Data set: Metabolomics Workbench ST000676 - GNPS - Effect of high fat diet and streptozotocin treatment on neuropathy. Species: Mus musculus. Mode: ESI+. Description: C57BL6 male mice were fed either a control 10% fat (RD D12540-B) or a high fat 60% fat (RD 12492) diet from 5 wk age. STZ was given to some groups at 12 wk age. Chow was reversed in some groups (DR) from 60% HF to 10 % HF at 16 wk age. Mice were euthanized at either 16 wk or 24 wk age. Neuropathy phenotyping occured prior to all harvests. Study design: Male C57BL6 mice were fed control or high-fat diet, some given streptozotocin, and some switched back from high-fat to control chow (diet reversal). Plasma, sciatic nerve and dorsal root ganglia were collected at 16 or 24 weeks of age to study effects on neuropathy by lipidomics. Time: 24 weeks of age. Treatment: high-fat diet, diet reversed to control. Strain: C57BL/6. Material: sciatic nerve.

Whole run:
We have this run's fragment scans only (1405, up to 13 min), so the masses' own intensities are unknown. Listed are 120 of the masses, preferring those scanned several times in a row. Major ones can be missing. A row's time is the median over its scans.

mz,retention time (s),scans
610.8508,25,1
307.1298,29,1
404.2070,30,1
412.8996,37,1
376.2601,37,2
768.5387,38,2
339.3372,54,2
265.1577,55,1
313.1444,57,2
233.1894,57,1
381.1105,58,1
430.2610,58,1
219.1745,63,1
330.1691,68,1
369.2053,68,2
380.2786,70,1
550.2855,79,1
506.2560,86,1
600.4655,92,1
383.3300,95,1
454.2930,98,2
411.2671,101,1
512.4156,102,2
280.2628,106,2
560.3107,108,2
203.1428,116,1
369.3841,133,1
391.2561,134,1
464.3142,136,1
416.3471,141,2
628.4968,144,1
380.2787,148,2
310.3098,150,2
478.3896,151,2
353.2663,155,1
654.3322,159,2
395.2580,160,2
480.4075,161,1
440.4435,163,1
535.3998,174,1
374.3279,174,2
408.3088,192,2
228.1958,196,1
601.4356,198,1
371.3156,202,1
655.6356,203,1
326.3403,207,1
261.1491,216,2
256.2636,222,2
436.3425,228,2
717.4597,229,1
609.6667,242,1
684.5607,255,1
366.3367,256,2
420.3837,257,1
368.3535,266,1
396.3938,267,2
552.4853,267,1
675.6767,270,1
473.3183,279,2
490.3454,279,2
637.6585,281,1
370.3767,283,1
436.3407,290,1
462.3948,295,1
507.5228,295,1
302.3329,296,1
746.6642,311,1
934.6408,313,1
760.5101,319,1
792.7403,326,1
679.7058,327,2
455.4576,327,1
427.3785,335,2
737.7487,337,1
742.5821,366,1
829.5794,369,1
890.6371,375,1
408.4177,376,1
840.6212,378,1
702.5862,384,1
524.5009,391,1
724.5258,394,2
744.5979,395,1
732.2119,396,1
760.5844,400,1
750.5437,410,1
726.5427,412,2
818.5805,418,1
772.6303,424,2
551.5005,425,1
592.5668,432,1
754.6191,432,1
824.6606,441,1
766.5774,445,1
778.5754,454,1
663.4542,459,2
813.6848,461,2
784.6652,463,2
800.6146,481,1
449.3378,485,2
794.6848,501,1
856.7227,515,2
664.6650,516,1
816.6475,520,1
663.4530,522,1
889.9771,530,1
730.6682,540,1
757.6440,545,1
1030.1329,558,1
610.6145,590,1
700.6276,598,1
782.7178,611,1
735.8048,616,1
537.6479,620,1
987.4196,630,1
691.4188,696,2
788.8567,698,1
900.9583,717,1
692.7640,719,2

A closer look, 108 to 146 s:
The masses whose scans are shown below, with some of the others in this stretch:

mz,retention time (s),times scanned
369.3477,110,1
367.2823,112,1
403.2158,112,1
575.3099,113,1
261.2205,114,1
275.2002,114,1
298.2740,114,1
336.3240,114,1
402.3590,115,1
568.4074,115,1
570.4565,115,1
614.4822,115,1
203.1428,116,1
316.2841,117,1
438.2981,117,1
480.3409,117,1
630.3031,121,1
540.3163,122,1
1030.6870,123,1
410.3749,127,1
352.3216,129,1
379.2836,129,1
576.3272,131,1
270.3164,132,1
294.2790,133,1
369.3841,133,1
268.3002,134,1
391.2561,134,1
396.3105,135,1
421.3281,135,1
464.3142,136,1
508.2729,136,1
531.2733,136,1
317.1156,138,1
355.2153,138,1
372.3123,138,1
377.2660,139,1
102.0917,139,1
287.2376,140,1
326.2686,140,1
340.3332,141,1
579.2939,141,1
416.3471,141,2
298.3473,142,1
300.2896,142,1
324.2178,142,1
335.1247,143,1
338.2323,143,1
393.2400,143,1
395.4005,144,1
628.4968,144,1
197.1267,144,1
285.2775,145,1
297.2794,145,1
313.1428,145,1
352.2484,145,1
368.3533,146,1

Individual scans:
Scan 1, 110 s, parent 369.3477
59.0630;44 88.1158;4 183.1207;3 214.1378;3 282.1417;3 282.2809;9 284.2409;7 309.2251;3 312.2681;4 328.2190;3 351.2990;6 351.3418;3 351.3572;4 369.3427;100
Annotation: No formula scored well. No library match.

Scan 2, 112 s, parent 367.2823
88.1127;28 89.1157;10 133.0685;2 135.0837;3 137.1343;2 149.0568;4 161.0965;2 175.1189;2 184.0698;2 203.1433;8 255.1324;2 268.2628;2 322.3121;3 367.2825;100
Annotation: By mass alone: 88.1127 C5H14N+. No formula scored well. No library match.

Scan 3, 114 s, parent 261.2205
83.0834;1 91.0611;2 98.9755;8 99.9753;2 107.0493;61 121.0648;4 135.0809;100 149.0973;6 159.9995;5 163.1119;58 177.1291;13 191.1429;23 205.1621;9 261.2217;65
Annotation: The ion is C18H29O+. Confidence 0.96.
Peak assignments: 107.0493: C7H7O+; 135.0809: C9H11O+; 149.0973: C10H13O+; 163.1119: C11H15O+ (loss of C7H14); 191.1429: C13H19O+ (loss of C5H10); 261.2217: C18H29O+ (precursor)

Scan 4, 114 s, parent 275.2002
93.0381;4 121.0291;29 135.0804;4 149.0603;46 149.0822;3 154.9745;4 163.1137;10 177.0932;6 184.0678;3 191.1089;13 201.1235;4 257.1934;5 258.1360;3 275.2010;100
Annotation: Formula candidates: C18H27O2+ 0.56. If C18H27O2+: fragments: 149.0603 C9H9O2+, 135.0804 C9H11O+, 121.0291 C7H5O2+. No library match.

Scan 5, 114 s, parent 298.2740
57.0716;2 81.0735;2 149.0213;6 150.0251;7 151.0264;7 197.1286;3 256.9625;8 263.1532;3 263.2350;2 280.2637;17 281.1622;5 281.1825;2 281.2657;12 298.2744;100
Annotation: The ion is C18H36NO2+.

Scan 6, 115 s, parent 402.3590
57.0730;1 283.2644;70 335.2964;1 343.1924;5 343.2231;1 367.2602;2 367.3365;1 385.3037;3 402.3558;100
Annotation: Tentative composition C23H48NO4+. Confidence 0.51.
Peak assignments: 283.2644: C18H35O2+; 402.3558: C23H48NO4+ (precursor)

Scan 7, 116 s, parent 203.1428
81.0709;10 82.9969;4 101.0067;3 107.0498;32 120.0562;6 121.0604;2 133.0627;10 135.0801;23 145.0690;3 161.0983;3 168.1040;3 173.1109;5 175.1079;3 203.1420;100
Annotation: The ion is C14H19O+. This scan alone may not settle the call. Confidence 0.91.
Peak assignments: 81.0709: C6H9+; 107.0498: C7H7O+ (loss of C7H12); 120.0562: C8H8O+•; 135.0801: C9H11O+ (loss of C5H8); 203.1420: C14H19O+ (precursor)
Candidates for C14H20O2 [M+H-H2O]+, with the chance of each: 1-(4-ethoxyphenyl)cyclohexan-1-ol, CCOc1ccc(C2(O)CCCCC2)cc1, p=22%; something else, p=78%

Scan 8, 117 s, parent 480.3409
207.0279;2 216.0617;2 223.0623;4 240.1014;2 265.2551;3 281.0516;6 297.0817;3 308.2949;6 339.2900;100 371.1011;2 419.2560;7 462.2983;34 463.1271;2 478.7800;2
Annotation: Tentative composition C24H51NO6P+. Confidence 0.57.
Peak assignments: 308.2949: C20H38NO+; 339.2900: C21H39O3+

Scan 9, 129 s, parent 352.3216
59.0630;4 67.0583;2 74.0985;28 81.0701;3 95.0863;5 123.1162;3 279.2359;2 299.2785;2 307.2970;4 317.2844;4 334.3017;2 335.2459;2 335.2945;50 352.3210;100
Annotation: The ion is C22H42NO2+. Confidence 0.99.
Peak assignments: 81.0701: C6H9+; 95.0863: C7H11+; 123.1162: C9H15+; 317.2844: C22H37O+ (loss of H2O + NH3); 335.2945: C22H39O2+ (loss of NH3); 352.3210: C22H42NO2+ (precursor)

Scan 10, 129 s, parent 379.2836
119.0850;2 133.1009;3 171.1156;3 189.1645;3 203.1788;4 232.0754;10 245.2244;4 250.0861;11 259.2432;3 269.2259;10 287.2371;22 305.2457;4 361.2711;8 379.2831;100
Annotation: Tentatively the lipid MG 20:4 (C23H38O4, [M+H]+). Confidence 0.63.
Peak assignments: 119.0850: C9H11+; 133.1009: C10H13+; 189.1645: C14H21+; 203.1788: C15H23+; 259.2432: C19H31+; 269.2259: C20H29+; 287.2371: C20H31O+ (loss of C3H8O3); 379.2831: C23H39O4+ (precursor)

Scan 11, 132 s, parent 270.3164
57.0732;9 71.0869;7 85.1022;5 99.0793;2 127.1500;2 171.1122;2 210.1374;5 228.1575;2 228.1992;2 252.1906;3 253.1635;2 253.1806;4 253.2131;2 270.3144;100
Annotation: Tentative composition C18H40N+.

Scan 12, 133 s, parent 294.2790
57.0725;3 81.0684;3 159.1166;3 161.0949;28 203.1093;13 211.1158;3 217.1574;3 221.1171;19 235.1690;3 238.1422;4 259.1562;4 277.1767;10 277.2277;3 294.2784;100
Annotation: Tentative composition C19H36NO+.

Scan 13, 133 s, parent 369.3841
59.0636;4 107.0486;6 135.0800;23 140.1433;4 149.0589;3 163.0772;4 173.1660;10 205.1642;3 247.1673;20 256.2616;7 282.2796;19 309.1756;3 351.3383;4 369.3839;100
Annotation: Tentative composition C23H49N2O+.

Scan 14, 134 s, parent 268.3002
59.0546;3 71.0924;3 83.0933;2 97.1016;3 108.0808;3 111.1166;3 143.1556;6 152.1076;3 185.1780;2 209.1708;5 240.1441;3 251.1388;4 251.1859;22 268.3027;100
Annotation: By mass alone: 111.1166 C8H15+, 97.1016 C7H13+. No formula scored well. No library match.

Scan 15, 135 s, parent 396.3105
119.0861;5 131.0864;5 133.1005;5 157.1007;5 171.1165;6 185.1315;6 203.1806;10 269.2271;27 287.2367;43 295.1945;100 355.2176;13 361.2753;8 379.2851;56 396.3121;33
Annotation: The ion is C23H42NO4+. Confidence 1.00.
Peak assignments: 119.0861: C9H11+; 131.0864: C10H11+; 133.1005: C10H13+; 157.1007: C12H13+; 171.1165: C13H15+; 185.1315: C14H17+; 203.1806: C15H23+; 269.2271: C20H29+; 287.2367: C20H31O+; 361.2753: C23H37O3+ (loss of H2O + NH3); 379.2851: C23H39O4+ (loss of NH3); 396.3121: C23H42NO4+ (precursor)

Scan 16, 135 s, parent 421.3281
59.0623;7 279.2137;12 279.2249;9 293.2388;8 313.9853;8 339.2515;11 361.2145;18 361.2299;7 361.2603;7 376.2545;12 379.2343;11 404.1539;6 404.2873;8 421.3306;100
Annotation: No formula scored well. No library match.

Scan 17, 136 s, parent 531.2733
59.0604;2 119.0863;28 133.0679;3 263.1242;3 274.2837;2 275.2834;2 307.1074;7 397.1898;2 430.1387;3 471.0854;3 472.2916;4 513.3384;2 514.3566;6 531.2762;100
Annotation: Tentative composition C33H39O6+. Another ion of the same compound would help confirm this. Confidence 0.80.
Peak assignments: 119.0863: C9H11+; 531.2762: C33H39O6+ (precursor)

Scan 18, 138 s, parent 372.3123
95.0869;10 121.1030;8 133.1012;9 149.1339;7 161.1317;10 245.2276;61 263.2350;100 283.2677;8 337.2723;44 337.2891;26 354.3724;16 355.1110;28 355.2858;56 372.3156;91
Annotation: Neutral losses: NH3 to 355.2858. By mass alone: 133.1012 C10H13+. No formula scored well. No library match.

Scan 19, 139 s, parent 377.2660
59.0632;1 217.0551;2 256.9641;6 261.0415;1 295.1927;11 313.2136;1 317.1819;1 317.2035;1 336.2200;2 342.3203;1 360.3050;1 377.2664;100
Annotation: The ion is C21H38NaO4+. Another ion of the same compound would help confirm this.

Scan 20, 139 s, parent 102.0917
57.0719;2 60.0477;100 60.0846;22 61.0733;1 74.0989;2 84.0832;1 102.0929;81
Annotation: Tentative composition C5H12NO+.

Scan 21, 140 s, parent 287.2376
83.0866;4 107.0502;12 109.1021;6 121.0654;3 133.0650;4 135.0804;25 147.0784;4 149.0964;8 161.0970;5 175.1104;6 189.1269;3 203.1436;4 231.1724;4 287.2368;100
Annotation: Ion C20H31O+, likely [M+H]+ of C20H30O; structure open. Confidence 0.87.
Peak assignments: 83.0866: C6H11+; 107.0502: C7H7O+; 109.1021: C8H13+; 121.0654: C8H9O+; 133.0650: C9H9O+; 135.0804: C9H11O+; 149.0964: C10H13O+; 161.0970: C11H13O+; 189.1269: C13H17O+ (loss of C7H14); 203.1436: C14H19O+ (loss of C6H12); 287.2368: C20H31O+ (precursor)

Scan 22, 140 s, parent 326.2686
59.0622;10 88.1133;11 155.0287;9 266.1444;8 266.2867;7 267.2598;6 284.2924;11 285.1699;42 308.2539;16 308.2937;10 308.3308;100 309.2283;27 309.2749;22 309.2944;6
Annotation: Tentative composition C19H36NO3+.

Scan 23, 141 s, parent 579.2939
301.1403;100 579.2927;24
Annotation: The ion is C32H44NaO8+. This scan alone may not settle the call. Confidence 0.94.
Peak assignments: 301.1403: C16H22NaO4+; 579.2927: C32H44NaO8+ (precursor)

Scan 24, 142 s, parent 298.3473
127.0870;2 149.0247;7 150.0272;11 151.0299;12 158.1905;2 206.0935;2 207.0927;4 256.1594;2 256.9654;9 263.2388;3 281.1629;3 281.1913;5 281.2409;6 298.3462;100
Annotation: Tentative composition C20H44N+.

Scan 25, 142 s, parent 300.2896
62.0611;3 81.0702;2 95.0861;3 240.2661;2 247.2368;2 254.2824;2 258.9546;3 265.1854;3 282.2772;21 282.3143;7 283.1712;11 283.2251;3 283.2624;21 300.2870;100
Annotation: Neutral losses: NH3 to 283.2624. By mass alone: 95.0861 C7H11+, 81.0702 C6H9+, 62.0611 C2H8NO+. No formula scored well. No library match.

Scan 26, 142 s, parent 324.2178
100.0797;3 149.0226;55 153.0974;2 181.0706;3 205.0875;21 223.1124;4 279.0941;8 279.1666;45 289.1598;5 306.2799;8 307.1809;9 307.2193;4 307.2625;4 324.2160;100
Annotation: Tentative composition C18H30NO4+. This scan alone may not settle the call.

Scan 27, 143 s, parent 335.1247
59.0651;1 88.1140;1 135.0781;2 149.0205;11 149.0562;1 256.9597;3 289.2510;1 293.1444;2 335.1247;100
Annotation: Tentative composition C19H20NaO4+. This scan alone may not settle the call. Confidence 0.70.
Peak assignments: 135.0781: C7H12NaO+; 149.0205: C6H6NaO3+; 335.1247: C19H20NaO4+ (precursor)

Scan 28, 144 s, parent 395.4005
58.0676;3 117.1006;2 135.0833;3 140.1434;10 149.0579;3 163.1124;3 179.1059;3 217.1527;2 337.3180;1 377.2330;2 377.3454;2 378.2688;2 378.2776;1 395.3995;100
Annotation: Tentative composition C25H51N2O+. This scan alone may not settle the call.

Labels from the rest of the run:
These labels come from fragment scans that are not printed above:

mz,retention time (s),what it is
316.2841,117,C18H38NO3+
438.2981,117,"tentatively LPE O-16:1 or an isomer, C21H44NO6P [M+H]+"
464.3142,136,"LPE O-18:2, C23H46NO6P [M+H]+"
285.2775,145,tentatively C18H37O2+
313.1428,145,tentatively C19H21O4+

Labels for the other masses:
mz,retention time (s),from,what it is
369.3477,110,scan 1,unlabelled
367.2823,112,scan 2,unlabelled
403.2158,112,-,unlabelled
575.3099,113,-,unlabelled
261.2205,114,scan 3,C18H29O+
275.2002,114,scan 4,unlabelled
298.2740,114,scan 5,probably C18H36NO2+
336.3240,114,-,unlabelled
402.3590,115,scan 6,tentatively C23H48NO4+
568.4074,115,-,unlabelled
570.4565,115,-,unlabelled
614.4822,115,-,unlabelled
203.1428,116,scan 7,probably C14H19O+
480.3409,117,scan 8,tentatively C24H51NO6P+
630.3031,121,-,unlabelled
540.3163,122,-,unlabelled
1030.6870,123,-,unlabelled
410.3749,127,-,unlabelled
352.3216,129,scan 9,C22H42NO2+
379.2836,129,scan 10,"tentatively MG 20:4, C23H38O4 [M+H]+"
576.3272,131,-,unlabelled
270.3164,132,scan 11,tentatively C18H40N+
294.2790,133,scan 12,tentatively C19H36NO+
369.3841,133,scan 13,tentatively C23H49N2O+
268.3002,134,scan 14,unlabelled
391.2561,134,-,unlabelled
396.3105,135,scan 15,C23H42NO4+
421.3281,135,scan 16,unlabelled
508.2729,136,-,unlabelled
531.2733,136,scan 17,tentatively C33H39O6+
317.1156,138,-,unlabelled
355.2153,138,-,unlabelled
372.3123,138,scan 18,unlabelled
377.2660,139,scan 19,probably C21H38NaO4+
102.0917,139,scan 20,tentatively C5H12NO+
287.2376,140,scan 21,probably C20H30O [M+H]+
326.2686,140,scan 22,tentatively C19H36NO3+
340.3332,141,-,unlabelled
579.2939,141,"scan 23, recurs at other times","probably C32H44NaO8+ (perhaps background, or a peak's tail)"
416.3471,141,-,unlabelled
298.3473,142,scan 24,tentatively C20H44N+
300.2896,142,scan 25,unlabelled
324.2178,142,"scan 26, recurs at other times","tentatively C18H30NO4+ (perhaps background, or a peak's tail)"
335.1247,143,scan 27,tentatively C19H20NaO4+
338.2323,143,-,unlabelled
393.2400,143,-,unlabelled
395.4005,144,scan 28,tentatively C25H51N2O+
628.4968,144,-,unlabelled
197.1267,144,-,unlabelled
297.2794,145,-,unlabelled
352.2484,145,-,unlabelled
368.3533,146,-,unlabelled